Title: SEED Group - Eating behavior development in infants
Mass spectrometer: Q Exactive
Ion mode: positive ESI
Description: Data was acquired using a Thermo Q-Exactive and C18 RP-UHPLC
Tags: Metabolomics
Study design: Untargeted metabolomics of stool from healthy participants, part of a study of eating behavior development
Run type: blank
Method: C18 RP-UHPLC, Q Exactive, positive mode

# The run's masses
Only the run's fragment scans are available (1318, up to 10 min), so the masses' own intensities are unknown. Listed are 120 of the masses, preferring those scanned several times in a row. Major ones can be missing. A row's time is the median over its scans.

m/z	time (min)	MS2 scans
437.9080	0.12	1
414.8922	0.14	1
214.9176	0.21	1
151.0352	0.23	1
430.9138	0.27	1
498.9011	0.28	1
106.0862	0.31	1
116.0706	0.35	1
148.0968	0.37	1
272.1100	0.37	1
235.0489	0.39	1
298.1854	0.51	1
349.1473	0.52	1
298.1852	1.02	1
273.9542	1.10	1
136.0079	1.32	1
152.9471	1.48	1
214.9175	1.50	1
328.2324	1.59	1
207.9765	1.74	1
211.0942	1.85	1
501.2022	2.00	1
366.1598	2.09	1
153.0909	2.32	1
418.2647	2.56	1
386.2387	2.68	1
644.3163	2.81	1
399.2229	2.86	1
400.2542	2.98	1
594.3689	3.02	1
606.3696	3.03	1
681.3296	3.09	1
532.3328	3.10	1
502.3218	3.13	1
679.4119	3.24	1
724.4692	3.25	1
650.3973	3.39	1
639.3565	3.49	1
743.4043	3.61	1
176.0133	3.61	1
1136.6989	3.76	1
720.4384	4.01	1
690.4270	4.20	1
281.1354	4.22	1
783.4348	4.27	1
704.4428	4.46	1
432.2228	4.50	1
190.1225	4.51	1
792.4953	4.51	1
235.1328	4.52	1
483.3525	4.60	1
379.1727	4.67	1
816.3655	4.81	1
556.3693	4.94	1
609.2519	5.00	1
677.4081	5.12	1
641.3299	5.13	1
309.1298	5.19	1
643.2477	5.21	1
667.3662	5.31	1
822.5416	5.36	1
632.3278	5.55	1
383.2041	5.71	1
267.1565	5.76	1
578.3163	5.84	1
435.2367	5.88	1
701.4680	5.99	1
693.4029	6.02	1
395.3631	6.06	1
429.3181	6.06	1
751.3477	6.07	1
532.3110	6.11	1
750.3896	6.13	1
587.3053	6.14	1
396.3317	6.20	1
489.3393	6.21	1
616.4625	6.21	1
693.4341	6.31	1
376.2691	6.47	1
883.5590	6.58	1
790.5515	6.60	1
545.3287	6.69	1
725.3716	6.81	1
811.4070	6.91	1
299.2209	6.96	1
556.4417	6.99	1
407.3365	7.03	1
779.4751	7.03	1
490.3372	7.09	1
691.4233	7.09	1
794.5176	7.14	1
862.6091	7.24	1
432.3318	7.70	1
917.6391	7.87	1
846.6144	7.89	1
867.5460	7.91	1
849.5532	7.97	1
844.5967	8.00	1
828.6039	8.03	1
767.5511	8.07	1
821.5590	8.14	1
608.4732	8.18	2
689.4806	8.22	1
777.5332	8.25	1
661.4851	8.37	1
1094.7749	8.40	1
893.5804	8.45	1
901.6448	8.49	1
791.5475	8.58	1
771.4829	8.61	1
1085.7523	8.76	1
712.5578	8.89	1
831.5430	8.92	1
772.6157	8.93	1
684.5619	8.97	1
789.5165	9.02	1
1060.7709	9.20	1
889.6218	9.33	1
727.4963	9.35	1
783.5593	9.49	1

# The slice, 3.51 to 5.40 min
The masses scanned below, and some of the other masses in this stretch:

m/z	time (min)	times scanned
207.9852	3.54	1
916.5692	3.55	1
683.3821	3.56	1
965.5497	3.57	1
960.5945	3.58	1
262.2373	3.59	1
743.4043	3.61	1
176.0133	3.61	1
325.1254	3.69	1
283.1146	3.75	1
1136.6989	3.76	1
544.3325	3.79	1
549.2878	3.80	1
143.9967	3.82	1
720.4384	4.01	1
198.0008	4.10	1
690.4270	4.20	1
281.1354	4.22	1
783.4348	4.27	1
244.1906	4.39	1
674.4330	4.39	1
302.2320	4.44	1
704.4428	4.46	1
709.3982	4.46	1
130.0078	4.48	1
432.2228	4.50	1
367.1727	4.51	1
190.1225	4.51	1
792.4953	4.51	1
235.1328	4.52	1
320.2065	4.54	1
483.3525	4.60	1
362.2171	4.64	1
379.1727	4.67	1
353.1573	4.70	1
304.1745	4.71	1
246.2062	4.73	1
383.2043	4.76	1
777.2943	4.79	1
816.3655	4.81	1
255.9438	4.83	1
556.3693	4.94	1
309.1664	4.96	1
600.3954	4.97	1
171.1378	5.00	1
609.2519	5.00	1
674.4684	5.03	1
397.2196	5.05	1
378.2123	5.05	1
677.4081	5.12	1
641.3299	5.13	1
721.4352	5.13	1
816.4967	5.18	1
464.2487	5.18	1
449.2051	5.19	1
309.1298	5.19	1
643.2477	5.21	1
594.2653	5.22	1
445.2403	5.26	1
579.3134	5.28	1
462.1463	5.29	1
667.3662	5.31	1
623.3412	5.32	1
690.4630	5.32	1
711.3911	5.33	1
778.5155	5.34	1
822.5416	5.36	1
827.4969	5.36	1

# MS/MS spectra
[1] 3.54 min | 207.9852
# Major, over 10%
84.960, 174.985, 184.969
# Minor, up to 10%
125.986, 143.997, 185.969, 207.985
Reads as inorganic or metal-containing ion. Estimated probability 0.80.

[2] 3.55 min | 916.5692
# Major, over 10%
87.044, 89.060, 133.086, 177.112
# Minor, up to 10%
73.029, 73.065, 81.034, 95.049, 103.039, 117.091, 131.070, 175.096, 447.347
[M+NH4]+ of C40H82O21, probably OCCOCCOCCOCCOCCOCCOCCOCCOCCOCCOCCOCCOCCOCCOCCOCCOCCOCCOCCOCCO. Estimated probability 0.77. Class: Organooxygen compounds.
Peaks: 81.034 = C5H5O+ | 87.044 = C4H7O2+ | 89.060 = C4H9O2+ (piece *CCOCCO) | 131.070 = C6H11O3+ | 175.096 = C8H15O4+ | 447.347 = C28H47O4+
Ranked candidates for C40H82O21 [M+NH4]+: 0.77 OCCOCCOCCOCCOCCOCCOCCOCCOCCOCCOCCOCCOCCOCCOCCOCCOCCOCCOCCOCCO | 0.23 none of these

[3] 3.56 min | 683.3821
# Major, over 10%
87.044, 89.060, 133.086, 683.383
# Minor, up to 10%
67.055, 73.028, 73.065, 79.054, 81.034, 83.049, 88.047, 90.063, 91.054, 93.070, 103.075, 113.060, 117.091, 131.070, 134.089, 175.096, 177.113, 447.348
C30H60NaO15+; most likely C30H60O15 as [M+Na]+. No structure assigned. This ion alone may not settle the call. Estimated probability 0.73.
Peaks: 67.055 = C5H7+ | 73.028 = C3H5O2+ | 73.065 = C4H9O+ | 79.054 = C6H7+ | 81.034 = C5H5O+ | 87.044 = C4H7O2+ | 89.060 = C4H9O2+ | 91.054 = C7H7+ | 131.070 = C6H11O3+ | 175.096 = C8H15O4+ | 447.348 = C28H47O4+ | 683.383 = C30H60NaO15+ (precursor)

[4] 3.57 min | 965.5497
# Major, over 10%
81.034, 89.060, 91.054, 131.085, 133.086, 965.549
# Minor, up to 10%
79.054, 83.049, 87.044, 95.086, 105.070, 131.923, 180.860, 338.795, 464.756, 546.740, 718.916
Ion formula probably C44H85O22+. This ion alone may not settle the call. Estimated probability 0.66.
Peaks: 79.054 = C6H7+ | 81.034 = C5H5O+ | 83.049 = C5H7O+ | 87.044 = C4H7O2+ | 89.060 = C4H9O2+ | 91.054 = C7H7+ | 95.086 = C7H11+ | 105.070 = C8H9+ | 131.085 = C10H11+ | 965.549 = C44H85O22+ (precursor)

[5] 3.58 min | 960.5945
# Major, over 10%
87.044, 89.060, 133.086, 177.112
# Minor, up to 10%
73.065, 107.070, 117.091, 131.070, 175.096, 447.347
[M+NH4]+ of C42H86O22, probably OCCOCCOCCOCCOCCOCCOCCOCCOCCOCCOCCOCCOCCOCCOCCOCCOCCOCCOCCOCCOCCO. Estimated probability 0.77.
Peaks: 87.044 = C4H7O2+ | 89.060 = C4H9O2+ (piece *CCOCCO) | 131.070 = C6H11O3+
Ranked candidates for C42H86O22 [M+NH4]+: 0.77 OCCOCCOCCOCCOCCOCCOCCOCCOCCOCCOCCOCCOCCOCCOCCOCCOCCOCCOCCOCCOCCO | 0.23 none of these

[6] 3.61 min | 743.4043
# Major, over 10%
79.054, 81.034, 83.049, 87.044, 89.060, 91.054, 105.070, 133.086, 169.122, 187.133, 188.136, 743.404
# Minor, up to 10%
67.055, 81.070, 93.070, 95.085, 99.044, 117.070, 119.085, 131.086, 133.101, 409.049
C32H64NaO17+; most likely C32H64O17 as [M+Na]+. No structure assigned. This ion alone may not settle the call. Estimated probability 0.87.
Peaks: 67.055 = C5H7+ | 79.054 = C6H7+ | 81.034 = C5H5O+ | 81.070 = C6H9+ | 83.049 = C5H7O+ | 87.044 = C4H7O2+ | 89.060 = C4H9O2+ | 91.054 = C7H7+ | 93.070 = C7H9+ | 95.085 = C7H11+ | 99.044 = C5H7O2+ | 105.070 = C8H9+ | 117.070 = C9H9+ | 119.085 = C9H11+ | 131.086 = C10H11+ | 169.122 = C10H17O2+ | 187.133 = C10H19O3+ | 743.404 = C32H64NaO17+ (precursor)

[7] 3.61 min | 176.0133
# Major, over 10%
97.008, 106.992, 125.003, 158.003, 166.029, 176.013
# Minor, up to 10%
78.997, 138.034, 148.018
Likely calcium adduct ion: CaC6H6N3O+. This scan alone may not settle the call. Estimated probability 0.81.

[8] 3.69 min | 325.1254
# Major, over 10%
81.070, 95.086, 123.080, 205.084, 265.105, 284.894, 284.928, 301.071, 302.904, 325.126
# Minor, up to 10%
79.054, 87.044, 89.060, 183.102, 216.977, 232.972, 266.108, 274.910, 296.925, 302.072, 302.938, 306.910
Ion formula probably C14H22NaO7+. Estimated probability 0.81.
Peaks: 79.054 = C6H7+ | 81.070 = C6H9+ | 87.044 = C4H7O2+ | 89.060 = C4H9O2+ | 95.086 = C7H11+ | 123.080 = C8H11O+ | 183.102 = C10H15O3+ | 205.084 = C10H14NaO3+ | 265.105 = C12H18NaO5+ loss of C2H4O2 | 325.126 = C14H22NaO7+ (precursor)
Ranked candidates for C14H22O7 [M+Na]+: 0.18 (5,6-diacetyloxy-3,4-dimethyloxan-2-yl)methyl acetate, CC(=O)OCC1OC(OC(C)=O)C(OC(C)=O)C(C)C1C | 0.11 (3,4-diacetyloxy-5,6-dimethyloxan-2-yl)methyl acetate, CC(=O)OCC1OC(C)C(C)C(OC(C)=O)C1OC(C)=O | 0.08 (3,6-diacetyloxy-4,5-dimethyloxan-2-yl)methyl acetate, CC(=O)OCC1OC(OC(C)=O)C(C)C(C)C1OC(C)=O | 0.05 (3,5-diacetyloxy-4,6-dimethyloxan-2-yl)methyl acetate, CC(=O)OCC1OC(C)C(OC(C)=O)C(C)C1OC(C)=O | 0.04 CC(=O)OCC1OC(C(C)C)C(OC(C)=O)C1OC(C)=O | 0.54 none of these

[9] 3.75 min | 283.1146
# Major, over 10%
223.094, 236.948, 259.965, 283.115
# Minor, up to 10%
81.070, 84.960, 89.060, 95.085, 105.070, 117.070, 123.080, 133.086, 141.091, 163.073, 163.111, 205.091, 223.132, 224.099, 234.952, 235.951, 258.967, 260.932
C12H20NaO6+; most likely C12H20O6 as [M+Na]+. No structure assigned. This scan alone may not settle the call. Estimated probability 0.92.
Peaks: 81.070 = C6H9+ | 89.060 = C4H9O2+ | 95.085 = C7H11+ | 105.070 = C8H9+ | 117.070 = C9H9+ | 123.080 = C8H11O+ | 141.091 = C8H13O2+ | 163.073 = C8H12NaO2+ | 163.111 = C11H15O+ | 223.094 = C10H16NaO4+ loss of C2H4O2 | 283.115 = C12H20NaO6+ (precursor)

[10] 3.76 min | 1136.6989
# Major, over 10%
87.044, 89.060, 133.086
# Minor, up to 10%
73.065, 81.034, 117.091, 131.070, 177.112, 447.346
Tentatively OCCOCCOCCOCCOCCOCCOCCOCCOCCOCCOCCOCCOCCOCCOCCOCCOCCOCCOCCOCCOCCOCCOCCOCCOCCO (C50H102O26, [M+NH4]+). Estimated probability 0.67.
Peaks: 87.044 = C4H7O2+ | 89.060 = C4H9O2+ | 131.070 = C6H11O3+ | 447.346 = C28H47O4+
Ranked candidates for C50H102O26 [M+NH4]+: 0.67 OCCOCCOCCOCCOCCOCCOCCOCCOCCOCCOCCOCCOCCOCCOCCOCCOCCOCCOCCOCCOCCOCCOCCOCCOCCO | 0.33 none of these

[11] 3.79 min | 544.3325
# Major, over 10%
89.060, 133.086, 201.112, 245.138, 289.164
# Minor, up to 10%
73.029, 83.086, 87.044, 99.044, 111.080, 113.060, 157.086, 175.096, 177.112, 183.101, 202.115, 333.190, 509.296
Tentatively O=C(CCCCCCC(=O)OCCOCCOCCOCCO)OCCOCCOCCOCCO (C24H46O12, [M+NH4]+). Estimated probability 0.62. Class: Fatty Acyls.
Peaks: 83.086 = C6H11+ | 87.044 = C4H7O2+ | 89.060 = C4H9O2+ | 183.101 = C10H15O3+ | 201.112 = C10H17O4+ | 245.138 = C12H21O5+ | 289.164 = C14H25O6+
Ranked candidates for C24H46O12 [M+NH4]+: 0.62 O=C(CCCCCCC(=O)OCCOCCOCCOCCO)OCCOCCOCCOCCO | 0.38 none of these

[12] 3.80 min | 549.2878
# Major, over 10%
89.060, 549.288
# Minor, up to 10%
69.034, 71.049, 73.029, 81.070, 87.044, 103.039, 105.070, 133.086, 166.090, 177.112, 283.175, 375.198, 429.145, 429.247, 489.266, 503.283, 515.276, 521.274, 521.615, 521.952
Elutes with scan 11, and the two masses fit one molecule, C24H46O12, as [M+NH4]+ there and [M+Na]+ here. Tentatively O=C(CCCCCCC(=O)OCCOCCOCCOCCO)OCCOCCOCCOCCO (C24H46O12, [M+Na]+). This ion alone may not settle the call. Estimated probability 0.56.
Peaks: 69.034 = C4H5O+ | 71.049 = C4H7O+ | 73.029 = C3H5O2+ | 81.070 = C6H9+ | 87.044 = C4H7O2+ | 89.060 = C4H9O2+ | 103.039 = C4H7O3+ | 105.070 = C8H9+ | 283.175 = C12H27O7+ | 489.266 = C22H42NaO10+ loss of C2H4O2 | 503.283 = C23H44NaO10+ loss of CH2O2 | 549.288 = C24H46NaO12+ (precursor)

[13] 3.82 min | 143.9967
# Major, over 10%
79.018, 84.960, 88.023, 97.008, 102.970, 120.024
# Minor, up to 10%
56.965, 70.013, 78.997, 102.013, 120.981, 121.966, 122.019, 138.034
Reads as inorganic or metal-containing ion. This scan alone may not settle the call. Estimated probability 0.78.

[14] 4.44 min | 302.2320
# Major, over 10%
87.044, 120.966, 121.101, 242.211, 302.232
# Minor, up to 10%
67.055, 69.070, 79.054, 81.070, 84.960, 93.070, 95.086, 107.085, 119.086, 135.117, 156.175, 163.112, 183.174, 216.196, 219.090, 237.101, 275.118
Ion formula probably C16H32NO4+. Estimated probability 0.76.
Peaks: 81.070 = C6H9+ | 87.044 = C4H7O2+ | 93.070 = C7H9+ | 121.101 = C9H13+ | 156.175 = C10H22N+ | 163.112 = C11H15O+ | 183.174 = C12H23O+ | 242.211 = C14H28NO2+ loss of C2H4O2 | 302.232 = C16H32NO4+ (precursor)

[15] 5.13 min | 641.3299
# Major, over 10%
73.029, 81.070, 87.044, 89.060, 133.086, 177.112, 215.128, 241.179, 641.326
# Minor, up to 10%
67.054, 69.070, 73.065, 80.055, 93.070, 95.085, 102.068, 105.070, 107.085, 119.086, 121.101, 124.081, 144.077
C31H54KO11+; most likely C31H54O11 as [M+K]+. No structure assigned. This ion alone may not settle the call. Estimated probability 0.70.
Peaks: 67.054 = C5H7+ | 69.070 = C5H9+ | 73.029 = C3H5O2+ | 73.065 = C4H9O+ | 81.070 = C6H9+ | 87.044 = C4H7O2+ | 89.060 = C4H9O2+ | 93.070 = C7H9+ | 95.085 = C7H11+ | 105.070 = C8H9+ | 107.085 = C8H11+ | 119.086 = C9H11+ | 121.101 = C9H13+ | 215.128 = C11H19O4+ | 241.179 = C14H25O3+ | 641.326 = C31H54KO11+ (precursor)

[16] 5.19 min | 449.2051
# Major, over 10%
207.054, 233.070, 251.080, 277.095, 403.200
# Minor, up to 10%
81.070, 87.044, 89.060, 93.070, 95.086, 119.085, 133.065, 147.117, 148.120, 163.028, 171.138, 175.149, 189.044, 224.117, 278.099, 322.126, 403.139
Losses from the precursor: CH2O2 to 403.200. Fragments with one fitting formula: 171.138 C10H19O2+, 147.117 C11H15+, 119.085 C9H11+, 89.060 C4H9O2+, 81.070 C6H9+.

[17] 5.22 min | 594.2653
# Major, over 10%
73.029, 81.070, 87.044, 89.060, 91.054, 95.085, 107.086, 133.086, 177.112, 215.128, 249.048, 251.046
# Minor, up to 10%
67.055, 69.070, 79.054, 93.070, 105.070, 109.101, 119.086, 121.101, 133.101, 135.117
Fragments with one fitting formula: 135.117 C10H15+, 121.101 C9H13+, 119.086 C9H11+, 109.101 C8H13+, 107.086 C8H11+, 105.070 C8H9+, 95.085 C7H11+, 93.070 C7H9+, 91.054 C7H7+, 89.060 C4H9O2+, 87.044 C4H7O2+, 81.070 C6H9+, 79.054 C6H7+, 73.029 C3H5O2+, 69.070 C5H9+, 67.055 C5H7+. Commonly read as 89.060 (polyethylene glycol unit), though other structures fit.

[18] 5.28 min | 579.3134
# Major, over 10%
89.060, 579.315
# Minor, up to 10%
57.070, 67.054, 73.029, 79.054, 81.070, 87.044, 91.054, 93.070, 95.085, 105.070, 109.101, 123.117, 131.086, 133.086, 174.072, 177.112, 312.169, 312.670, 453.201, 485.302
Fragments with one fitting formula: 131.086 C10H11+, 123.117 C9H15+, 109.101 C8H13+, 105.070 C8H9+, 95.085 C7H11+, 93.070 C7H9+, 91.054 C7H7+, 89.060 C4H9O2+, 87.044 C4H7O2+, 81.070 C6H9+, 79.054 C6H7+, 73.029 C3H5O2+, 67.054 C5H7+, 57.070 C4H9+. Commonly read as 89.060 (polyethylene glycol unit), though other structures fit.

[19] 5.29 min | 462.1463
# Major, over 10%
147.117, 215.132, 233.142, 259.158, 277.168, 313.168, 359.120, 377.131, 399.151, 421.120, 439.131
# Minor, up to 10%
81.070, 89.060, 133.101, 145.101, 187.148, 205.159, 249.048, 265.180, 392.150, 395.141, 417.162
Fragments with one fitting formula: 147.117 C11H15+, 145.101 C11H13+, 89.060 C4H9O2+, 81.070 C6H9+.

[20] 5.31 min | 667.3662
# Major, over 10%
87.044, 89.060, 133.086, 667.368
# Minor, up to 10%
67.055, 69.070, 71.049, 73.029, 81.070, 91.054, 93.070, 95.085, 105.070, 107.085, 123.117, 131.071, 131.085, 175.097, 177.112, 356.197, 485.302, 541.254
Tentative formulas, best first: C33H56NaO12+, score 0.31. Fragments with one fitting formula: 131.085 C10H11+, 131.071 C6H11O3+, 123.117 C9H15+, 107.085 C8H11+, 105.070 C8H9+, 95.085 C7H11+, 93.070 C7H9+, 91.054 C7H7+, 89.060 C4H9O2+, 87.044 C4H7O2+, 81.070 C6H9+, 73.029 C3H5O2+, 71.049 C4H7O+, 69.070 C5H9+, 67.055 C5H7+. Commonly read as 89.060 (polyethylene glycol unit), though other structures fit.

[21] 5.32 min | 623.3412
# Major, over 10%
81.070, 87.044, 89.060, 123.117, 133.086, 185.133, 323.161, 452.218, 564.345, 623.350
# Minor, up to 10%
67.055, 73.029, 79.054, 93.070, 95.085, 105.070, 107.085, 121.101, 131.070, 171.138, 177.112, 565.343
Fragments with one fitting formula: 171.138 C10H19O2+, 131.070 C6H11O3+, 123.117 C9H15+, 121.101 C9H13+, 107.085 C8H11+, 105.070 C8H9+, 95.085 C7H11+, 93.070 C7H9+, 89.060 C4H9O2+, 87.044 C4H7O2+, 81.070 C6H9+, 79.054 C6H7+, 73.029 C3H5O2+, 67.055 C5H7+. Commonly read as 89.060 (polyethylene glycol unit), though other structures fit.

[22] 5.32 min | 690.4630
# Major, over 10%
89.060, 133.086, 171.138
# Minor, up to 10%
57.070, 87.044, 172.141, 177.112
[M+NH4]+ of C32H64O14, probably CCCCCCCC(=O)OCCOCCOCCOCCOCCOCCOCCOCCOCCOCCOCCOCCO. Estimated probability 0.76.
Peaks: 89.060 = C4H9O2+ (piece *CCOCCO) | 171.138 = C10H19O2+ (piece *CCOC(=O)CCCCCCC)
Ranked candidates for C32H64O14 [M+NH4]+: 0.76 CCCCCCCC(=O)OCCOCCOCCOCCOCCOCCOCCOCCOCCOCCOCCOCCO | 0.24 none of these

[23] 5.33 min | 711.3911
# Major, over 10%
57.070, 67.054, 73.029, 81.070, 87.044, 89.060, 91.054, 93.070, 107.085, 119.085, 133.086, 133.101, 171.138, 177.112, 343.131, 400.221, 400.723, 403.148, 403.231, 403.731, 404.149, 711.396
Elutes with scan 22, and the two masses fit one molecule, C32H64O14, as [M+NH4]+ there and [M+K]+ here. Going by this scan only: Fragments with one fitting formula: 171.138 C10H19O2+, 119.085 C9H11+, 107.085 C8H11+, 93.070 C7H9+, 91.054 C7H7+, 89.060 C4H9O2+, 87.044 C4H7O2+, 81.070 C6H9+, 73.029 C3H5O2+, 67.054 C5H7+, 57.070 C4H9+. Commonly read as 89.060 (polyethylene glycol unit), though other structures fit.

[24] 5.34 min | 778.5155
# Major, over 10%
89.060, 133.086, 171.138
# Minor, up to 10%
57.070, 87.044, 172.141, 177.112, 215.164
[M+NH4]+ of C36H72O16, probably CCCCCCCC(=O)OCCOCCOCCOCCOCCOCCOCCOCCOCCOCCOCCOCCOCCOCCO. Estimated probability 0.72. Class: Fatty Acyls.
Peaks: 89.060 = C4H9O2+ (piece *CCOCCO) | 171.138 = C10H19O2+ (piece *CCOC(=O)CCCCCCC)
Ranked candidates for C36H72O16 [M+NH4]+: 0.72 CCCCCCCC(=O)OCCOCCOCCOCCOCCOCCOCCOCCOCCOCCOCCOCCOCCOCCO | 0.04 CCCCC(CC)C(=O)OCCOCCOCCOCCOCCOCCOCCOCCOCCOCCOCCOCCOCCOCCO | 0.24 none of these

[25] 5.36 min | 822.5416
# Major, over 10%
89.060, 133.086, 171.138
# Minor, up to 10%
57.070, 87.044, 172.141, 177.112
[M+NH4]+ of C38H76O17, probably CCCCCCCC(=O)OCCOCCOCCOCCOCCOCCOCCOCCOCCOCCOCCOCCOCCOCCOCCO. Estimated probability 0.73. Class: Fatty Acyls.
Peaks: 89.060 = C4H9O2+ (piece *CCOCCO) | 171.138 = C10H19O2+ (piece *CCOC(=O)CCCCCCC)
Ranked candidates for C38H76O17 [M+NH4]+: 0.73 CCCCCCCC(=O)OCCOCCOCCOCCOCCOCCOCCOCCOCCOCCOCCOCCOCCOCCOCCO | 0.04 CCCCC(CC)C(=O)OCCOCCOCCOCCOCCOCCOCCOCCOCCOCCOCCOCCOCCOCCOCCO | 0.23 none of these

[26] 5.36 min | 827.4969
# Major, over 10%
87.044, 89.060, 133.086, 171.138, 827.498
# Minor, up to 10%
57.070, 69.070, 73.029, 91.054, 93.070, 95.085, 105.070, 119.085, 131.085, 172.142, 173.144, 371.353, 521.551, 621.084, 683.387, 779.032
Comes out with scan 25, and together they fit one molecule, C38H76O17, as [M+NH4]+ there and [M+Na]+ here. Tentatively CCCCCCCC(=O)OCCOCCOCCOCCOCCOCCOCCOCCOCCOCCOCCOCCOCCOCCOCCO (C38H76O17, [M+Na]+). Estimated probability 0.69. Class: Fatty Acyls. This ion alone may not settle the call.
Peaks: 57.070 = C4H9+ | 69.070 = C5H9+ | 73.029 = C3H5O2+ | 87.044 = C4H7O2+ | 89.060 = C4H9O2+ | 91.054 = C7H7+ | 93.070 = C7H9+ | 95.085 = C7H11+ | 105.070 = C8H9+ | 119.085 = C9H11+ | 131.085 = C10H11+ | 171.138 = C10H19O2+ | 827.498 = C38H76NaO17+ (precursor)

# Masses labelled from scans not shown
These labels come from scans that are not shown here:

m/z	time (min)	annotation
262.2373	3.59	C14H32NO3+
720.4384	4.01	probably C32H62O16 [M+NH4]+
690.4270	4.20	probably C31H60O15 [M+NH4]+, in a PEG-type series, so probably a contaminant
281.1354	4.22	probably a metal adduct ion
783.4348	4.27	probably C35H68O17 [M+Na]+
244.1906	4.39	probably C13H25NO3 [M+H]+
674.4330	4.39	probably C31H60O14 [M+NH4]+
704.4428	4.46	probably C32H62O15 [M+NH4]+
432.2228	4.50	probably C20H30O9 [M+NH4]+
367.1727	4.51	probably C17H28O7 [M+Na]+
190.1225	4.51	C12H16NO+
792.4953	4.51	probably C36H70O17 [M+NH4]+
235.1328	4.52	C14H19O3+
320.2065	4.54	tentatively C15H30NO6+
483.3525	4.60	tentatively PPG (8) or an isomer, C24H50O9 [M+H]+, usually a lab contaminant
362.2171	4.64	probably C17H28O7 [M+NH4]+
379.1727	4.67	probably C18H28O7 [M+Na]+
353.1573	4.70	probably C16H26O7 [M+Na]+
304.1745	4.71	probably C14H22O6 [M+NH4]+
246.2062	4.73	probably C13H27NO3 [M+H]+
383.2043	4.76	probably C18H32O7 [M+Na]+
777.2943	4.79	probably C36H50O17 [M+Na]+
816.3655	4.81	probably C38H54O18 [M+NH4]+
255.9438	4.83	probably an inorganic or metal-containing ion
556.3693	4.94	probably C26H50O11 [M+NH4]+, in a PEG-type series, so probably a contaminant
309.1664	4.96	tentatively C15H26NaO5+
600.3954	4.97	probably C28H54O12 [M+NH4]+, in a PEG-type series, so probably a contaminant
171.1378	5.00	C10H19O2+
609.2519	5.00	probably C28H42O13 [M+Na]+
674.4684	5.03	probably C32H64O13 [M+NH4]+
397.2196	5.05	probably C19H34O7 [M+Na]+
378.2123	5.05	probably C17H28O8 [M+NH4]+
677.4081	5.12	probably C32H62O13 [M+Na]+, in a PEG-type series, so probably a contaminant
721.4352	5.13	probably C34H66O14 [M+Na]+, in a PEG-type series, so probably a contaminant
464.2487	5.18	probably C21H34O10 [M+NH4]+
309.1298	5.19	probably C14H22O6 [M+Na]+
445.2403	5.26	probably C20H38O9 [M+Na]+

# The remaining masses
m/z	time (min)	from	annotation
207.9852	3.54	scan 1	probably an inorganic or metal-containing ion
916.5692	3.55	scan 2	likely OCCOCCOCCOCCOCCOCCOCCOCCOCCOCCOCCOCCOCCOCCOCCOCCOCCOCCOCCOCCO, C40H82O21 [M+NH4]+, usually a lab contaminant
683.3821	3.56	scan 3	probably C30H60O15 [M+Na]+
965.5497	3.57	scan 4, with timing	tentatively C44H85O22+, though it may just be [M+Na]+ of the molecule that gives 960.5945 (C42H86O22), usually a lab contaminant
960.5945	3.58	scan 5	likely OCCOCCOCCOCCOCCOCCOCCOCCOCCOCCOCCOCCOCCOCCOCCOCCOCCOCCOCCOCCOCCO, C42H86O22 [M+NH4]+, usually a lab contaminant
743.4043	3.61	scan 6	probably C32H64O17 [M+Na]+
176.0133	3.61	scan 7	probably a calcium adduct ion
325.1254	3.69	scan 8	tentatively C14H22NaO7+
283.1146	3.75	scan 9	probably C12H20O6 [M+Na]+
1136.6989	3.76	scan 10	tentatively OCCOCCOCCOCCOCCOCCOCCOCCOCCOCCOCCOCCOCCOCCOCCOCCOCCOCCOCCOCCOCCOCCOCCOCCOCCO, C50H102O26 [M+NH4]+, usually a lab contaminant
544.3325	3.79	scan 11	tentatively O=C(CCCCCCC(=O)OCCOCCOCCOCCO)OCCOCCOCCOCCO, C24H46O12 [M+NH4]+, usually a lab contaminant
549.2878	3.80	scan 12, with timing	probably [M+Na]+ of the molecule that gives 544.3325 (tentatively O=C(CCCCCCC(=O)OCCOCCOCCOCCO)OCCOCCOCCOCCO), usually a lab contaminant
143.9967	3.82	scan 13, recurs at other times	probably an inorganic or metal-containing ion (perhaps background, or a peak's tail)
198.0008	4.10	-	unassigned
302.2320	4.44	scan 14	tentatively C16H32NO4+
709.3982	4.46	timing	probably [M+Na]+ of the molecule that gives 704.4428 (C32H62O15)
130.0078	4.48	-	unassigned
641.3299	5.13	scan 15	probably C31H54O11 [M+K]+
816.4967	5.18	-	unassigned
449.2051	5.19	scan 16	unassigned
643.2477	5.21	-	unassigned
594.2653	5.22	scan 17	unassigned
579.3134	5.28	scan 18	unassigned
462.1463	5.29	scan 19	unassigned
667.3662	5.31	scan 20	unassigned
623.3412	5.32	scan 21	unassigned
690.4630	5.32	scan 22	likely CCCCCCCC(=O)OCCOCCOCCOCCOCCOCCOCCOCCOCCOCCOCCOCCO, C32H64O14 [M+NH4]+, usually a lab contaminant
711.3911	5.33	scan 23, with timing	probably [M+K]+ of the molecule that gives 690.4630 (C32H64O14), usually a lab contaminant
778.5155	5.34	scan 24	likely CCCCCCCC(=O)OCCOCCOCCOCCOCCOCCOCCOCCOCCOCCOCCOCCOCCOCCO, C36H72O16 [M+NH4]+, usually a lab contaminant
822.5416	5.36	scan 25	likely CCCCCCCC(=O)OCCOCCOCCOCCOCCOCCOCCOCCOCCOCCOCCOCCOCCOCCOCCO, C38H76O17 [M+NH4]+, usually a lab contaminant
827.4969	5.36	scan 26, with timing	probably [M+Na]+ of the molecule that gives 822.5416 (C38H76O17), usually a lab contaminant

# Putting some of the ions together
- At 3.79 min, 2 masses probably come from one molecule, tentatively O=C(CCCCCCC(=O)OCCOCCOCCOCCO)OCCOCCOCCOCCO (C24H46O12), usually a lab contaminant: 544.3325 [M+NH4]+ and 549.2878 [M+Na]+.
- At 4.46 min, 2 masses probably come from one molecule, C32H62O15: 704.4428 [M+NH4]+ and 709.3982 [M+Na]+.
- At 5.32 min, 2 masses probably come from one molecule, likely CCCCCCCC(=O)OCCOCCOCCOCCOCCOCCOCCOCCOCCOCCOCCOCCO (C32H64O14), usually a lab contaminant: 690.4630 [M+NH4]+ and 711.3911 [M+K]+.
- At 5.36 min, 2 masses probably come from one molecule, likely CCCCCCCC(=O)OCCOCCOCCOCCOCCOCCOCCOCCOCCOCCOCCOCCOCCOCCOCCO (C38H76O17), usually a lab contaminant: 822.5416 [M+NH4]+ and 827.4969 [M+Na]+.